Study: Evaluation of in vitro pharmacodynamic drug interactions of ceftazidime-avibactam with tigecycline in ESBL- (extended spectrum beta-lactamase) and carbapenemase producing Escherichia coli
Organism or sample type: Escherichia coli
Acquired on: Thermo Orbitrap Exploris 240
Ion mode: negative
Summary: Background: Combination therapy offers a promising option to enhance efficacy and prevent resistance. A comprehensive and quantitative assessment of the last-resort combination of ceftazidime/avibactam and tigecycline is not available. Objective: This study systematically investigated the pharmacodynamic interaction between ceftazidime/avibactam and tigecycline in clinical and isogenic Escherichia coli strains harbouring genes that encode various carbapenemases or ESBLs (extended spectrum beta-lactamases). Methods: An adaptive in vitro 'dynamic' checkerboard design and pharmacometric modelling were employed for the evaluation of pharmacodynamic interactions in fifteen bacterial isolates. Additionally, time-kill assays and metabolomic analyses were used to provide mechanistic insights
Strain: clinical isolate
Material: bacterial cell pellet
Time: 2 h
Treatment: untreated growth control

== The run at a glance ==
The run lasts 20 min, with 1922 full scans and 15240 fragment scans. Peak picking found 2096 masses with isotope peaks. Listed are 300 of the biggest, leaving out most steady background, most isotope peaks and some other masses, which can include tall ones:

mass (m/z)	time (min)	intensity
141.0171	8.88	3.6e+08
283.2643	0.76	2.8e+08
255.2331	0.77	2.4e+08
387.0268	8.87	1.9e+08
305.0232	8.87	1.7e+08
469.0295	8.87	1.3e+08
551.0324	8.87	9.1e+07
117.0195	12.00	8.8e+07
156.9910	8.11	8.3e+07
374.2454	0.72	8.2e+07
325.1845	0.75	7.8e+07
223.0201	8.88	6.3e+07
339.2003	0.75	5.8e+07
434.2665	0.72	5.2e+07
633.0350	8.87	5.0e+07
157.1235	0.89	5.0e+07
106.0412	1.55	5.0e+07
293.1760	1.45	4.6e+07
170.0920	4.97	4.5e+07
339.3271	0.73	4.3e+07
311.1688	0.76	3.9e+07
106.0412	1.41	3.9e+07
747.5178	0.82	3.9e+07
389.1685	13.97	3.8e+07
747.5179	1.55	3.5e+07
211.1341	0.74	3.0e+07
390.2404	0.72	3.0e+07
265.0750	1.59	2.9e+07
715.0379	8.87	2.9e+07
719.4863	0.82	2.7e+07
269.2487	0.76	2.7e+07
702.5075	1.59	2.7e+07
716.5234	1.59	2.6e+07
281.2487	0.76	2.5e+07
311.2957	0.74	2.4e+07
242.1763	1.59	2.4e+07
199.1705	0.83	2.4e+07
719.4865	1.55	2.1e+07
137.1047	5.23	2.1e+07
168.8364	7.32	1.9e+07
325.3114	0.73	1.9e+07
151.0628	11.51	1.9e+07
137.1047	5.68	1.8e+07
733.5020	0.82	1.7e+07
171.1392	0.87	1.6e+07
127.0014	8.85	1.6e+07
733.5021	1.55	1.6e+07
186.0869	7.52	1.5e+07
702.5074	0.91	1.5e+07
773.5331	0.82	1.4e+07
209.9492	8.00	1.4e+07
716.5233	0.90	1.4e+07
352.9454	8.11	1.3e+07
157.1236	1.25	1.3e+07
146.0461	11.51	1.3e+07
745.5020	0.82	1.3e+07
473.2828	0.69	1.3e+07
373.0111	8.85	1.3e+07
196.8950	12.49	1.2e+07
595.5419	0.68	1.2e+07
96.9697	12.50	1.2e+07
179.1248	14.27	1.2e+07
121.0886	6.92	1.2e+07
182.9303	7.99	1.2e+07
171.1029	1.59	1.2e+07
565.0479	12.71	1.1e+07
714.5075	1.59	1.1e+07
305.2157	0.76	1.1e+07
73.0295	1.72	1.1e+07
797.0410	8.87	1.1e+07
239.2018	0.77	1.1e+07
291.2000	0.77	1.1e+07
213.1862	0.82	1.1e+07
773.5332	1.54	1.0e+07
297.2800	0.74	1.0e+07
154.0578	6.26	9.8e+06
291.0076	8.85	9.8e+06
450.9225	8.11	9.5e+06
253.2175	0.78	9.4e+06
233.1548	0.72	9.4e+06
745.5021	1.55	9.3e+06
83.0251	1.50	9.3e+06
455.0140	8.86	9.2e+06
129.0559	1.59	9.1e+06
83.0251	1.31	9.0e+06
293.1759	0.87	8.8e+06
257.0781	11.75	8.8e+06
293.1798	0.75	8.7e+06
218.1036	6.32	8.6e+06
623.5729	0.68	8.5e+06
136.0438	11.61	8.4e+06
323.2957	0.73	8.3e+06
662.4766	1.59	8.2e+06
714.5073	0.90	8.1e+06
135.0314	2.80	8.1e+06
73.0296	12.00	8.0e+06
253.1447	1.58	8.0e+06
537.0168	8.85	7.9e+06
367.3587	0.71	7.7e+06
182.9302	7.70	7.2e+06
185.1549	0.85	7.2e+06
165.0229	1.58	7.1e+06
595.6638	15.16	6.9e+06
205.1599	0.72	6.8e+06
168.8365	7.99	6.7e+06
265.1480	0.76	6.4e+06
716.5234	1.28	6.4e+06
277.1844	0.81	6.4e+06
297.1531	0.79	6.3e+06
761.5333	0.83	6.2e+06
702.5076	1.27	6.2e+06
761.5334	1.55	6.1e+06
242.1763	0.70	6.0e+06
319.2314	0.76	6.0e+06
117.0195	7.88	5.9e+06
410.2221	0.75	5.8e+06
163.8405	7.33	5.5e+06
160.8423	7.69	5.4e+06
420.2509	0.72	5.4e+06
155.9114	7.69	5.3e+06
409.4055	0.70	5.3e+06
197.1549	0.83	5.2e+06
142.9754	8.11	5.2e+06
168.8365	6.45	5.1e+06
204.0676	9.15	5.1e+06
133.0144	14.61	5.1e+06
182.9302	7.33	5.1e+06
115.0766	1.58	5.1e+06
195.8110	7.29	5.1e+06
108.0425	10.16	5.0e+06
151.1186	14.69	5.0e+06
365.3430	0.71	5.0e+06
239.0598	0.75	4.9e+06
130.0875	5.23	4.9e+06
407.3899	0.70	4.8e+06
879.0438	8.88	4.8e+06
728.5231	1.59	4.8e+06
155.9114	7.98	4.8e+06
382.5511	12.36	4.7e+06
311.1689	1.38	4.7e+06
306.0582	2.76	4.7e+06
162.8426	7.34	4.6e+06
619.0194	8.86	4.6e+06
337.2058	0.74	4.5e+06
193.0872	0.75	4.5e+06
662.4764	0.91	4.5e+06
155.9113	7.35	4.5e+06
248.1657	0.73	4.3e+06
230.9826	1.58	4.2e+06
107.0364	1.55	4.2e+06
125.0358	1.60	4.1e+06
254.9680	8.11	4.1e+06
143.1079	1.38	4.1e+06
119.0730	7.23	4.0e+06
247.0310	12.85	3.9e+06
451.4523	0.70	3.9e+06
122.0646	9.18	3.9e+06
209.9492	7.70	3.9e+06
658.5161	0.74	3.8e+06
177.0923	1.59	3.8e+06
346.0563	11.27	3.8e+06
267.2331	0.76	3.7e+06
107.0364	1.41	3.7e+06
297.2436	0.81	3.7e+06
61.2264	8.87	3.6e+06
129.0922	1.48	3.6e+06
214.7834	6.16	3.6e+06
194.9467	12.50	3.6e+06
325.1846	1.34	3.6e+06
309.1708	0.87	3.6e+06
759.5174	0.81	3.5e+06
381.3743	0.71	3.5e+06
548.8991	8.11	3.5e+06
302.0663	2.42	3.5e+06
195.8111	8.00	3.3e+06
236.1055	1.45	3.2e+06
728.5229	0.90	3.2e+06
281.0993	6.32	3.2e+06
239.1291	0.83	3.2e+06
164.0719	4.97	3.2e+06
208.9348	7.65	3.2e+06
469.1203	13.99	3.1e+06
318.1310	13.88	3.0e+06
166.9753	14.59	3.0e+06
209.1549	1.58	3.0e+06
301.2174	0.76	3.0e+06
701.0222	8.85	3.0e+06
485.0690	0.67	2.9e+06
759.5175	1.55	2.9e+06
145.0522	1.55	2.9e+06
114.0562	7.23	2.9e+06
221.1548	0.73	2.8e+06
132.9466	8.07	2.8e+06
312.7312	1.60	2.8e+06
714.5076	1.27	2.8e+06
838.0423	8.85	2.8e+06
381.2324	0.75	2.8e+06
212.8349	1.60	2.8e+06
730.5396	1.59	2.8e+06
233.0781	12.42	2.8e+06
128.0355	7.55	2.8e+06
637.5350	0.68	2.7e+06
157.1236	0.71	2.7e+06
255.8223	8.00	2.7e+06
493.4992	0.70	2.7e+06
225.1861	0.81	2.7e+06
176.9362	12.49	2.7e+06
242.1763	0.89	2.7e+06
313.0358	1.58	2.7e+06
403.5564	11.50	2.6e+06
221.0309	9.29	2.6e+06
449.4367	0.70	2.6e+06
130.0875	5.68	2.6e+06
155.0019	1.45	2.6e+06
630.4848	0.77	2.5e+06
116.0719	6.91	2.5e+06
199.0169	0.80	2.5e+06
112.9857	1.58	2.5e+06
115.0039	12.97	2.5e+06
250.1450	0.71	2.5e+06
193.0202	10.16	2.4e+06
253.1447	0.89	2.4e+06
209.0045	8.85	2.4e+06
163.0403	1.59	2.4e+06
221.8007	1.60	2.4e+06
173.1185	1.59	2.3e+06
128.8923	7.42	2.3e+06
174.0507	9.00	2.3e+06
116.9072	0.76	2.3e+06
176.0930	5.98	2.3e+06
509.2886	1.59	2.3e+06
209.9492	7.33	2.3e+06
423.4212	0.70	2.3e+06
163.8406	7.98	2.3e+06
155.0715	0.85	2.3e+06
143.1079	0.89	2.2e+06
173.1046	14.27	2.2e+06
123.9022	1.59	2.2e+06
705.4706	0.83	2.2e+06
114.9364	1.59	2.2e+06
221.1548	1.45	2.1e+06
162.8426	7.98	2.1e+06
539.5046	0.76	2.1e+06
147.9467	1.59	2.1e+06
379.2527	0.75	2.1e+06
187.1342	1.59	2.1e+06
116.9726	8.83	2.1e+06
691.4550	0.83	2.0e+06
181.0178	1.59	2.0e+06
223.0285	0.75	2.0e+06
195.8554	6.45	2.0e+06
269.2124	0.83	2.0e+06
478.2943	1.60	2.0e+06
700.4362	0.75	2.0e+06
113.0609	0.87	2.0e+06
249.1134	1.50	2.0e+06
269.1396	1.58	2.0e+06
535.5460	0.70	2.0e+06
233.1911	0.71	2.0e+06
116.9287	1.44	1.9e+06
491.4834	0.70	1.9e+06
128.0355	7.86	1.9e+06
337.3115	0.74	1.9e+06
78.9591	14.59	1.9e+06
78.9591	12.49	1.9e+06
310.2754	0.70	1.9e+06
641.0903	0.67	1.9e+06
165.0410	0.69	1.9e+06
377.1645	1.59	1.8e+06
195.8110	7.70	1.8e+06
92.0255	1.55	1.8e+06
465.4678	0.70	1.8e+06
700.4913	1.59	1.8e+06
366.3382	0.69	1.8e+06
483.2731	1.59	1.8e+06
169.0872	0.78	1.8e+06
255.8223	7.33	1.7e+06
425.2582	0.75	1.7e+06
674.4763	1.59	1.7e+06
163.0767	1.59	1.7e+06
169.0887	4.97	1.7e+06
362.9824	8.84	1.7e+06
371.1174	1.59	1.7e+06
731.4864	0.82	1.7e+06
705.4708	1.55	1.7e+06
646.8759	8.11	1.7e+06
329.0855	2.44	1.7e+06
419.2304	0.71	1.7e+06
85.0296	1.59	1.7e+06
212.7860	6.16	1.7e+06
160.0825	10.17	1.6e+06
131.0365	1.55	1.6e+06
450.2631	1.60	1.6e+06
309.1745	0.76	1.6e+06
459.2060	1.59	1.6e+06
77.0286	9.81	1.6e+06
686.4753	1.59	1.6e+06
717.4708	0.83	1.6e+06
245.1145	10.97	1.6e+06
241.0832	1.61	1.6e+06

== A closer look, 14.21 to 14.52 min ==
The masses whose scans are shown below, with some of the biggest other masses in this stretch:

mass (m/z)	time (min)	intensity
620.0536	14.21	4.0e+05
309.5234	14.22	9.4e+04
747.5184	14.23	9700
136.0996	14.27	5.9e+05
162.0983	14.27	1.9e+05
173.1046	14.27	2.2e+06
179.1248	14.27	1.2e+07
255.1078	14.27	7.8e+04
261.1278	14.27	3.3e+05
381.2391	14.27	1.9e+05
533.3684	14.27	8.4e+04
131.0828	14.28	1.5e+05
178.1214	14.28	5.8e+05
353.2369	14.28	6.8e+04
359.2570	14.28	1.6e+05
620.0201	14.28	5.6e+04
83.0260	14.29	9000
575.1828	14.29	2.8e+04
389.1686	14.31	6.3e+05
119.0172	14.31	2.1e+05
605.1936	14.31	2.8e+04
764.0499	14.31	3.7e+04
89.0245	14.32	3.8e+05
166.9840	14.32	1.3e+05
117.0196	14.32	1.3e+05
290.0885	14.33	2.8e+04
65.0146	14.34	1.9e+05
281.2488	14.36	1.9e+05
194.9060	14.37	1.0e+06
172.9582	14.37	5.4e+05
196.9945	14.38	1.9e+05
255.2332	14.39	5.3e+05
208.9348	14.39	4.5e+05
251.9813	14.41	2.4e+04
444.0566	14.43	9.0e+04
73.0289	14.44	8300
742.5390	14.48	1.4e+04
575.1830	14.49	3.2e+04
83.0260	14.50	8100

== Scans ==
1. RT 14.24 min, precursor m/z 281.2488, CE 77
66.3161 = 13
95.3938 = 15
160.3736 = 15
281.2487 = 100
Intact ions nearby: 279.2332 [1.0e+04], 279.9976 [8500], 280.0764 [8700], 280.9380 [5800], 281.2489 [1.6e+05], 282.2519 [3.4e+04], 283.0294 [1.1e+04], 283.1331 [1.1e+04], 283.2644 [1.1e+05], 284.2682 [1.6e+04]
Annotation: Ion formula probably C18H33O2-. A better scan would help confirm this.

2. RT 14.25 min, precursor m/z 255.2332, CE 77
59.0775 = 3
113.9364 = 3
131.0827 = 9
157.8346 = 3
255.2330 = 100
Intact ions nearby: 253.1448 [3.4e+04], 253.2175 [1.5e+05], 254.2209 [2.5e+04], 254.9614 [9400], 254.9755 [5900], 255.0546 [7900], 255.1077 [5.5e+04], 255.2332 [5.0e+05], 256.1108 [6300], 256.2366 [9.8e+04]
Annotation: Ion formula probably C16H31O2-.

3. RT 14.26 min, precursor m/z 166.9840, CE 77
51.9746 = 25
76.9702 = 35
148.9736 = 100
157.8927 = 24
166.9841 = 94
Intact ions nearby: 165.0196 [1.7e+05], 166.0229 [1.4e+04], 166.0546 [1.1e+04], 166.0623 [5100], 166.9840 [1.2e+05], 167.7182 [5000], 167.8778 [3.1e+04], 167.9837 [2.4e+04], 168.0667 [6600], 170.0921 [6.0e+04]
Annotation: Ion formula probably C4H7O3S2-. A better scan would help confirm this.
Annotated peaks:
- 76.9702 CHO2S-
- 148.9736 C4H5O2S2-
- 166.9841 C4H7O3S2- precursor

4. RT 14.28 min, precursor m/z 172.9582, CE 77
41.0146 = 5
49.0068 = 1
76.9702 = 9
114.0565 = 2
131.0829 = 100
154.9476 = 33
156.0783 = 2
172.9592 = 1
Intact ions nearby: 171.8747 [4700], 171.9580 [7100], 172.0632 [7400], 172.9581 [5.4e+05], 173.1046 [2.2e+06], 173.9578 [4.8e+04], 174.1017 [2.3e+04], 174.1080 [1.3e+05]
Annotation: Composition C2H5O5S2-; not identified further. A better scan would help confirm this. Some main peaks are unassigned, so the spectrum may be mixed. The spectrum may be mixed.

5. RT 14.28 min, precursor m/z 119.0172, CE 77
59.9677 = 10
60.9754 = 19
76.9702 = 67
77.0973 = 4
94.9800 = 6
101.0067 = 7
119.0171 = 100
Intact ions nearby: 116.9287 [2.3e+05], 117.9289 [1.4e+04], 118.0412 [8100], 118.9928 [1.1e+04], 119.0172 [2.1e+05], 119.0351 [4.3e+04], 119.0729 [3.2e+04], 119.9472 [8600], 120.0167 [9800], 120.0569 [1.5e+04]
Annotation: Ion formula probably C4H7O2S-. Likely class: Sulfonyls.
Annotated peaks:
- 60.9754 CHOS-
- 76.9702 CHO2S-
- 101.0067 C4H5OS-
- 119.0171 C4H7O2S- precursor

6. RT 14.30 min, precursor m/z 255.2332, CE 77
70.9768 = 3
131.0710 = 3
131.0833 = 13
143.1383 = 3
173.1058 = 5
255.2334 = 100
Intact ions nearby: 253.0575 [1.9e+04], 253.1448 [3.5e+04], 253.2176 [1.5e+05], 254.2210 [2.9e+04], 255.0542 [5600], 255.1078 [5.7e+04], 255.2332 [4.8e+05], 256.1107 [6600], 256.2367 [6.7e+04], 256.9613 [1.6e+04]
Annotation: Ion formula probably C16H31O2-.

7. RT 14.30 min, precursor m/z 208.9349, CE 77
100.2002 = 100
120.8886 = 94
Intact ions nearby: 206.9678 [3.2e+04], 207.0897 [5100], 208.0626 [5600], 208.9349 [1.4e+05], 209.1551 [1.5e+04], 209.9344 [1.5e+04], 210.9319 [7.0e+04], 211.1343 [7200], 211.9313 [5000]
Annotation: Ion formula probably C2H6ClO5S2-. This ion alone may not settle the call. Some main peaks are unassigned, so the spectrum may be mixed.

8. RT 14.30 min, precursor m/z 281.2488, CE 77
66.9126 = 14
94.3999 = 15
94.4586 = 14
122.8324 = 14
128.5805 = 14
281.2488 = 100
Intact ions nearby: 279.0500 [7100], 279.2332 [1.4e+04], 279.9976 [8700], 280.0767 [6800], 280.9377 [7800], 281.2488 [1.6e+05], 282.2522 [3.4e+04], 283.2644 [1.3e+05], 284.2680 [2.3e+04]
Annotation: Ion formula probably C18H33O2-. A better scan would help confirm this.

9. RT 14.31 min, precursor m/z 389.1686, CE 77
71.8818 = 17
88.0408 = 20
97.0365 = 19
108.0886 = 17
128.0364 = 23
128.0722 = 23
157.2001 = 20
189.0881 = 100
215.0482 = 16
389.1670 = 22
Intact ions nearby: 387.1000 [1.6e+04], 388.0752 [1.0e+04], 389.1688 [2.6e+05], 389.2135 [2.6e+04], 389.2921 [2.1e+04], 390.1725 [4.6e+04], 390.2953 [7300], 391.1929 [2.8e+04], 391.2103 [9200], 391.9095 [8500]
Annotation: [M-H]- of C15H26N4O8; probably alanyl-gamma-glutamyl-meso-diaminopimelic acid, CC(N)C(=O)NC(CCC(=O)NC(CCCC(N)C(=O)O)C(=O)O)C(=O)O or a near isomer. A better scan would help confirm this.
Annotated peaks:
- 88.0408 C3H6NO2-
- 128.0364 C5H6NO3-
- 128.0722 C6H10NO2-
- 189.0881 C7H13N2O4-
- 389.1670 C15H25N4O8- precursor

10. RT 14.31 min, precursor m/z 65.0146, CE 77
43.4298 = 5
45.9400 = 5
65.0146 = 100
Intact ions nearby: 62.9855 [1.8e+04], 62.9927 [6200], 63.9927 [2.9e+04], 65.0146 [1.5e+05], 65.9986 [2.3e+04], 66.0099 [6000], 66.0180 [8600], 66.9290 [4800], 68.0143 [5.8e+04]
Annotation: Composition C3HN2-; not identified further. A better scan would help confirm this.

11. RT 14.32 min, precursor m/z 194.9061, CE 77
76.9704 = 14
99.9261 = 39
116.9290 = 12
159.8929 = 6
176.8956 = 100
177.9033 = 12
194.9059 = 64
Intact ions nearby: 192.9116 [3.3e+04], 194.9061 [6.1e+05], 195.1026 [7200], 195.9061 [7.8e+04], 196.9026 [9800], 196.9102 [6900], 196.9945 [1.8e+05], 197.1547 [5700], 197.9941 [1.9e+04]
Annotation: Likely inorganic or metal-containing ion.

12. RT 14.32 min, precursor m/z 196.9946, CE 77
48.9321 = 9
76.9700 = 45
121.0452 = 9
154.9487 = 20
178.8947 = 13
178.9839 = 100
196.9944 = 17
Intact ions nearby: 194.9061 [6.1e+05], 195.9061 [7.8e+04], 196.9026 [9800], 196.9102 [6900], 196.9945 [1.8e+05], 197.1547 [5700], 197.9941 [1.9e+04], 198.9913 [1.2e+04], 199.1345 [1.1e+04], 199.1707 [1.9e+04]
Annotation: Likely inorganic or metal-containing ion.

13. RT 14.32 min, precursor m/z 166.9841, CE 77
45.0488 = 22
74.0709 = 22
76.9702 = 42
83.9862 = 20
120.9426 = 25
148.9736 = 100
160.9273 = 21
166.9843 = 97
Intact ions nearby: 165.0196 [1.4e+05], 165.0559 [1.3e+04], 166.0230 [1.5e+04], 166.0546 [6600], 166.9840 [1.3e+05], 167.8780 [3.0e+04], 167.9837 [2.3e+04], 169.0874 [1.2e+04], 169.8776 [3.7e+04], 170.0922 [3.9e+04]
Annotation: Likely inorganic or metal-containing ion.

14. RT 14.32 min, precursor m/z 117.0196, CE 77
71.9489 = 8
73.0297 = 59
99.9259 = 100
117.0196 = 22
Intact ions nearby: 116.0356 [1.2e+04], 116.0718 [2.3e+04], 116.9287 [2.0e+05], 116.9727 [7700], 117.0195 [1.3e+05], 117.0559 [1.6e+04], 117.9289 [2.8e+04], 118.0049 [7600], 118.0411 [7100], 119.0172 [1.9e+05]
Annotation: Composition C4H5O4-; not identified further. The spectrum may be mixed.

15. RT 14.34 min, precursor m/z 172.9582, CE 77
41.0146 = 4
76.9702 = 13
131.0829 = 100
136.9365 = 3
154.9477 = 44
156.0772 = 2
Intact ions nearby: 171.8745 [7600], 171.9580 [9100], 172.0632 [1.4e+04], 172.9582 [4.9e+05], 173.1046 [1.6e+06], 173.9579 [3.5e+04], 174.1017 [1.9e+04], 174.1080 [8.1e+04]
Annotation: Neutral losses: H2O to 154.9477. Formula: undetermined. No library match. The spectrum may be mixed.

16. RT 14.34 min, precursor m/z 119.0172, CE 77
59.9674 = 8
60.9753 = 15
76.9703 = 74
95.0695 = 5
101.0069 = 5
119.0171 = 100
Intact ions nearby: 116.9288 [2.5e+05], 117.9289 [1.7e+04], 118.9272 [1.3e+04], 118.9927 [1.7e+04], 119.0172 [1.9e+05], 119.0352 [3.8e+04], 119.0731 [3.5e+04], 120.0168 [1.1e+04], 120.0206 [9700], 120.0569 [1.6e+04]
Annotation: Ion formula probably C4H7O2S-. Likely class: Sulfonyls.
Annotated peaks:
- 60.9753 CHOS-
- 76.9703 CHO2S-
- 101.0069 C4H5OS-
- 119.0171 C4H7O2S- precursor

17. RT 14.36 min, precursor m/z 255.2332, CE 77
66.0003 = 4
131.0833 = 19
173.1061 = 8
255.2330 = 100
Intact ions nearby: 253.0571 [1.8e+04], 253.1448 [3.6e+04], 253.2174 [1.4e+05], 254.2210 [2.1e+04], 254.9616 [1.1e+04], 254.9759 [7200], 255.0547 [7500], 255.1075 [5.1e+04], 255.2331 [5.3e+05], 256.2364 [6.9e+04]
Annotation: Ion formula probably C16H31O2-.

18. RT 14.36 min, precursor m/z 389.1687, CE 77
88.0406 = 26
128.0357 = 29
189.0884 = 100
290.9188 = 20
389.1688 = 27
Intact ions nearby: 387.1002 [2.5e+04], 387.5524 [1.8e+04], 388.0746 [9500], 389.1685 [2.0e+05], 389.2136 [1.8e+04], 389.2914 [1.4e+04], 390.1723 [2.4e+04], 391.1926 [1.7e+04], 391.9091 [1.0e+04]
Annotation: Tentatively alanyl-gamma-glutamyl-meso-diaminopimelic acid, CC(N)C(=O)NC(CCC(=O)NC(CCCC(N)C(=O)O)C(=O)O)C(=O)O or a related isomer (C15H26N4O8, [M-H]-). A better scan would help confirm this.
Annotated peaks:
- 88.0406 C3H6NO2-
- 128.0357 C5H6NO3-
- 189.0884 C7H13N2O4-
- 389.1688 C15H25N4O8- precursor

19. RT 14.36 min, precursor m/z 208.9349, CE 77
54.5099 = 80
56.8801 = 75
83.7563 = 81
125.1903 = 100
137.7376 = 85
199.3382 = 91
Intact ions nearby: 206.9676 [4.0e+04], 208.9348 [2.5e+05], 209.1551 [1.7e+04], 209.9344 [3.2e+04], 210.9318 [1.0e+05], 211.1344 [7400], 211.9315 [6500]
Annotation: Ion formula probably C2H6ClO5S2-. This ion alone may not settle the call. Some main peaks are unassigned, so the spectrum may be mixed.

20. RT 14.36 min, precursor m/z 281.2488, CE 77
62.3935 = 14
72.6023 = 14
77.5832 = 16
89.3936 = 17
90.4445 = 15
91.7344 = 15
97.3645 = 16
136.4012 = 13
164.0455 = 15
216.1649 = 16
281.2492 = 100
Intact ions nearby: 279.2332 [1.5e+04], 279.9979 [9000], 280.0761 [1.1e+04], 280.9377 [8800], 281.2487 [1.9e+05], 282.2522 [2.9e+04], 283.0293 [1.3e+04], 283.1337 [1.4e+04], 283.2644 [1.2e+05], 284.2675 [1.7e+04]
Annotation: Composition C18H33O2-; not identified further. A better scan would help confirm this. Some main peaks are unassigned, so the spectrum may be mixed.

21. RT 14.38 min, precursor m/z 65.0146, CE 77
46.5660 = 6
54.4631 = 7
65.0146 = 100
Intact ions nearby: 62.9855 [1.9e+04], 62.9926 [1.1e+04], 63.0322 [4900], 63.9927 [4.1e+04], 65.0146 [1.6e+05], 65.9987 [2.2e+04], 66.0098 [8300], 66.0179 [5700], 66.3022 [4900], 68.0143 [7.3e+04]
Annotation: Ion formula probably C3HN2-. A better scan would help confirm this.

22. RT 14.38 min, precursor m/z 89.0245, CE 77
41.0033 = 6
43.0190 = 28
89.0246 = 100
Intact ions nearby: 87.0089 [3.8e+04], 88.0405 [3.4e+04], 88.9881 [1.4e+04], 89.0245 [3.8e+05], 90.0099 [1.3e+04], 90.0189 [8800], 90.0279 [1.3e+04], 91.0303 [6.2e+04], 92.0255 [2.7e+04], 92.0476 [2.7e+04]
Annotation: Composition C3H5O3-; not identified further.
Annotated peaks:
- 41.0033 C2HO-
- 43.0190 C2H3O-
- 89.0246 C3H5O3- precursor

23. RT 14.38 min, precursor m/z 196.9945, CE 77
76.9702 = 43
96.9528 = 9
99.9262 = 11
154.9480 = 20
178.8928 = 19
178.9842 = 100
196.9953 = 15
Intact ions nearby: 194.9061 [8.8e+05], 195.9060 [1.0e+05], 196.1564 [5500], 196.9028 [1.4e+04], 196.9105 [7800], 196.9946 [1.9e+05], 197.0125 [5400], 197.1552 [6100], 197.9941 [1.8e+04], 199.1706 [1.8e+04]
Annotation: Likely inorganic or metal-containing ion.

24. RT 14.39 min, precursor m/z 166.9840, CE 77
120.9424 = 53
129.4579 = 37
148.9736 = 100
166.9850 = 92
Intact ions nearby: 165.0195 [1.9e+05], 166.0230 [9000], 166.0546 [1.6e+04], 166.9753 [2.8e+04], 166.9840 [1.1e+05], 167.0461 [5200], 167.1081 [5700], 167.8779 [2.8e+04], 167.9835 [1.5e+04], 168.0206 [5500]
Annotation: Composition C4H7O3S2-; not identified further. A better scan would help confirm this.
Chance of each structure for C4H8O3S2 [M-H]-:
- 2,3-bis(sulfanyl)oxolane-2,4-diol, OC1COC(O)(S)C1S (0.06)
- CSS(=O)(=O)C=CCO (in silico) (0.06)
- not listed (0.88)
Annotated peaks:
- 120.9424 C2HO2S2-
- 148.9736 C4H5O2S2-
- 166.9850 C4H7O3S2- precursor

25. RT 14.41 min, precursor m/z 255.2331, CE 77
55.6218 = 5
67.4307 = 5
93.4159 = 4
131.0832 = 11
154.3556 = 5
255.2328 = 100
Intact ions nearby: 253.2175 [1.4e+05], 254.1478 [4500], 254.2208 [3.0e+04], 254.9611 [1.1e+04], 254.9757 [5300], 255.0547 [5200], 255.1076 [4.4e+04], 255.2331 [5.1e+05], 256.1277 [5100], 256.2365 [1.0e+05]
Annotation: Composition C16H31O2-; not identified further. A better scan would help confirm this.

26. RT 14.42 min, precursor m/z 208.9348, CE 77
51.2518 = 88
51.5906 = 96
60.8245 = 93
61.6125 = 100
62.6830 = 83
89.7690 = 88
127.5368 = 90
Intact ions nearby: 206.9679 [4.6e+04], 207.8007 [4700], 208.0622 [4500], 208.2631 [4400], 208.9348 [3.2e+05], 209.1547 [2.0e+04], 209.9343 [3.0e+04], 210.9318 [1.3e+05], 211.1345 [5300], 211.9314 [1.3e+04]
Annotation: Ion formula probably C2H6ClO5S2-. This ion alone may not settle the call. Some main peaks are unassigned, so the spectrum may be mixed.

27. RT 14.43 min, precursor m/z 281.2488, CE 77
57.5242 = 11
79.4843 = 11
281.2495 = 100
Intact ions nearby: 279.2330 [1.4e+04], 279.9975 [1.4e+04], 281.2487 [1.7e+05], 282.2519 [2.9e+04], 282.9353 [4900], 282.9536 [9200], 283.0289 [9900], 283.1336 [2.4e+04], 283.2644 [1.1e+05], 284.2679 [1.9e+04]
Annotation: Composition C18H33O2-; not identified further. A better scan would help confirm this.

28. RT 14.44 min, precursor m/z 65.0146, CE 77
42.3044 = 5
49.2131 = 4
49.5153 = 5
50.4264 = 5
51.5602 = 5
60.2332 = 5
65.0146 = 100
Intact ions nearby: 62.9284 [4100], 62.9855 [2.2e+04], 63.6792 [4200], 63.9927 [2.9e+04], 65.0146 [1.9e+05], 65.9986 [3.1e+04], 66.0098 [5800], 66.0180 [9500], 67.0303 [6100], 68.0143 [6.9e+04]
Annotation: Ion formula probably C3HN2-. A better scan would help confirm this.

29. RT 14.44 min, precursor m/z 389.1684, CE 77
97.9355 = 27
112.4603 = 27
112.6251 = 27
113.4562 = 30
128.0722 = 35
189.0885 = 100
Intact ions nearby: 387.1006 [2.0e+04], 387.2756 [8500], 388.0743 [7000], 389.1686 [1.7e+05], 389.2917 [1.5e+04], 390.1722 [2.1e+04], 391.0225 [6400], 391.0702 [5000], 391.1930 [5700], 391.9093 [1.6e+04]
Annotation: [M-H]- of C15H26N4O8; probably alanyl-gamma-glutamyl-meso-diaminopimelic acid, CC(N)C(=O)NC(CCC(=O)NC(CCCC(N)C(=O)O)C(=O)O)C(=O)O or a near isomer. A better scan would help confirm this.
Annotated peaks:
- 128.0722 C6H10NO2-
- 189.0885 C7H13N2O4-

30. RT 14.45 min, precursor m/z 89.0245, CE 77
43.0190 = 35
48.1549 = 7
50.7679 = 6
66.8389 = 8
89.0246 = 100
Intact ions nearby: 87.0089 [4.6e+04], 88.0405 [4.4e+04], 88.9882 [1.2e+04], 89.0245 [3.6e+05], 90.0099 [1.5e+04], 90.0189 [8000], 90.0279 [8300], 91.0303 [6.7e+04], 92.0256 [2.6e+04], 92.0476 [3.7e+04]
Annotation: Composition C3H5O3-; not identified further. A better scan would help confirm this.
Annotated peaks:
- 43.0190 C2H3O-
- 89.0246 C3H5O3- precursor

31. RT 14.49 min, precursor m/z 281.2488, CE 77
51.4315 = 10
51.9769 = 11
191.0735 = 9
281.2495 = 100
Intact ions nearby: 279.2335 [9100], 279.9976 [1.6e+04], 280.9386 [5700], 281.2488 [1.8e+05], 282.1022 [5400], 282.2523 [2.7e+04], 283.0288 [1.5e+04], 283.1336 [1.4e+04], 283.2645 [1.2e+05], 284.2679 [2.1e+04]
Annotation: Composition C18H33O2-; not identified further. A better scan would help confirm this.

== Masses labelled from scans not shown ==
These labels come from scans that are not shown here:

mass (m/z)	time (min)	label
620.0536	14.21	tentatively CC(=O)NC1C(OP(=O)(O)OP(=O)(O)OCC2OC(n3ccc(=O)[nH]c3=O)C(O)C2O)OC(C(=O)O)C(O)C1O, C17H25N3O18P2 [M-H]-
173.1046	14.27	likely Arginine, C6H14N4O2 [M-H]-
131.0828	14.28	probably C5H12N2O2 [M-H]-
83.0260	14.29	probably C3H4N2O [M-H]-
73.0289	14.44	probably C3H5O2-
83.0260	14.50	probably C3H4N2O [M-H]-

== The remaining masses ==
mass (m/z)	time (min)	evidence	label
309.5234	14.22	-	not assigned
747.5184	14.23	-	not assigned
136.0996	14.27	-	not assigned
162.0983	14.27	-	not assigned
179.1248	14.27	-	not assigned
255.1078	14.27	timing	probably [M-H+CH3COONa]- of the molecule that gives 173.1046 (likely Arginine)
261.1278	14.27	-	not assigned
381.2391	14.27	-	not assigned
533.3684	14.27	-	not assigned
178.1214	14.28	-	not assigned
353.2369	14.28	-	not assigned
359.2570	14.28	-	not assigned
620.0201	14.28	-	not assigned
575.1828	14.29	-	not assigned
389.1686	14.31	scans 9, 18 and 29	likely alanyl-gamma-glutamyl-meso-diaminopimelic acid or an isomer, C15H26N4O8 [M-H]-
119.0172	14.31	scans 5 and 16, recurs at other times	tentatively C4H7O2S- (perhaps background, or a peak's tail)
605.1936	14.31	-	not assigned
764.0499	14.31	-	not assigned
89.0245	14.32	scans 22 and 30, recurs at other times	C3H5O3- (perhaps background, or a peak's tail)
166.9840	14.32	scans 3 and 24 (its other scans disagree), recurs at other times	tentatively C4H7O3S2- (perhaps background, or a peak's tail)
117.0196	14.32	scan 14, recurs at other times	probably C4H5O4- (the spectrum may be mixed) (perhaps background, or a peak's tail)
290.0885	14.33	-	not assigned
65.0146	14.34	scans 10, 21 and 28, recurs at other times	probably C3HN2- (perhaps background, or a peak's tail)
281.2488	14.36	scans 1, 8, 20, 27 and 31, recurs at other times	tentatively C18H33O2- (perhaps background, or a peak's tail)
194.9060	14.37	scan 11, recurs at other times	probably an inorganic or metal-containing ion (perhaps background, or a peak's tail)
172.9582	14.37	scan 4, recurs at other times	probably C2H5O5S2- (the spectrum may be mixed) (perhaps background, or a peak's tail)
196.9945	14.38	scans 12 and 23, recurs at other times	probably an inorganic or metal-containing ion (perhaps background, or a peak's tail)
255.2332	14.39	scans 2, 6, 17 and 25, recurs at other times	tentatively C16H31O2- (perhaps background, or a peak's tail)
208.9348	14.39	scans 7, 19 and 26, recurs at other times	tentatively C2H6ClO5S2- (the spectrum may be mixed) (perhaps background, or a peak's tail)
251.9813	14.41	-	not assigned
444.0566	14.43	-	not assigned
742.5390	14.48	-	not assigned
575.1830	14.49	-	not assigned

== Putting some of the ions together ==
- At 14.27 min, 2 masses probably come from one molecule, likely Arginine (C6H14N4O2): 173.1046 [M-H]- and 255.1078 [M-H+CH3COONa]-.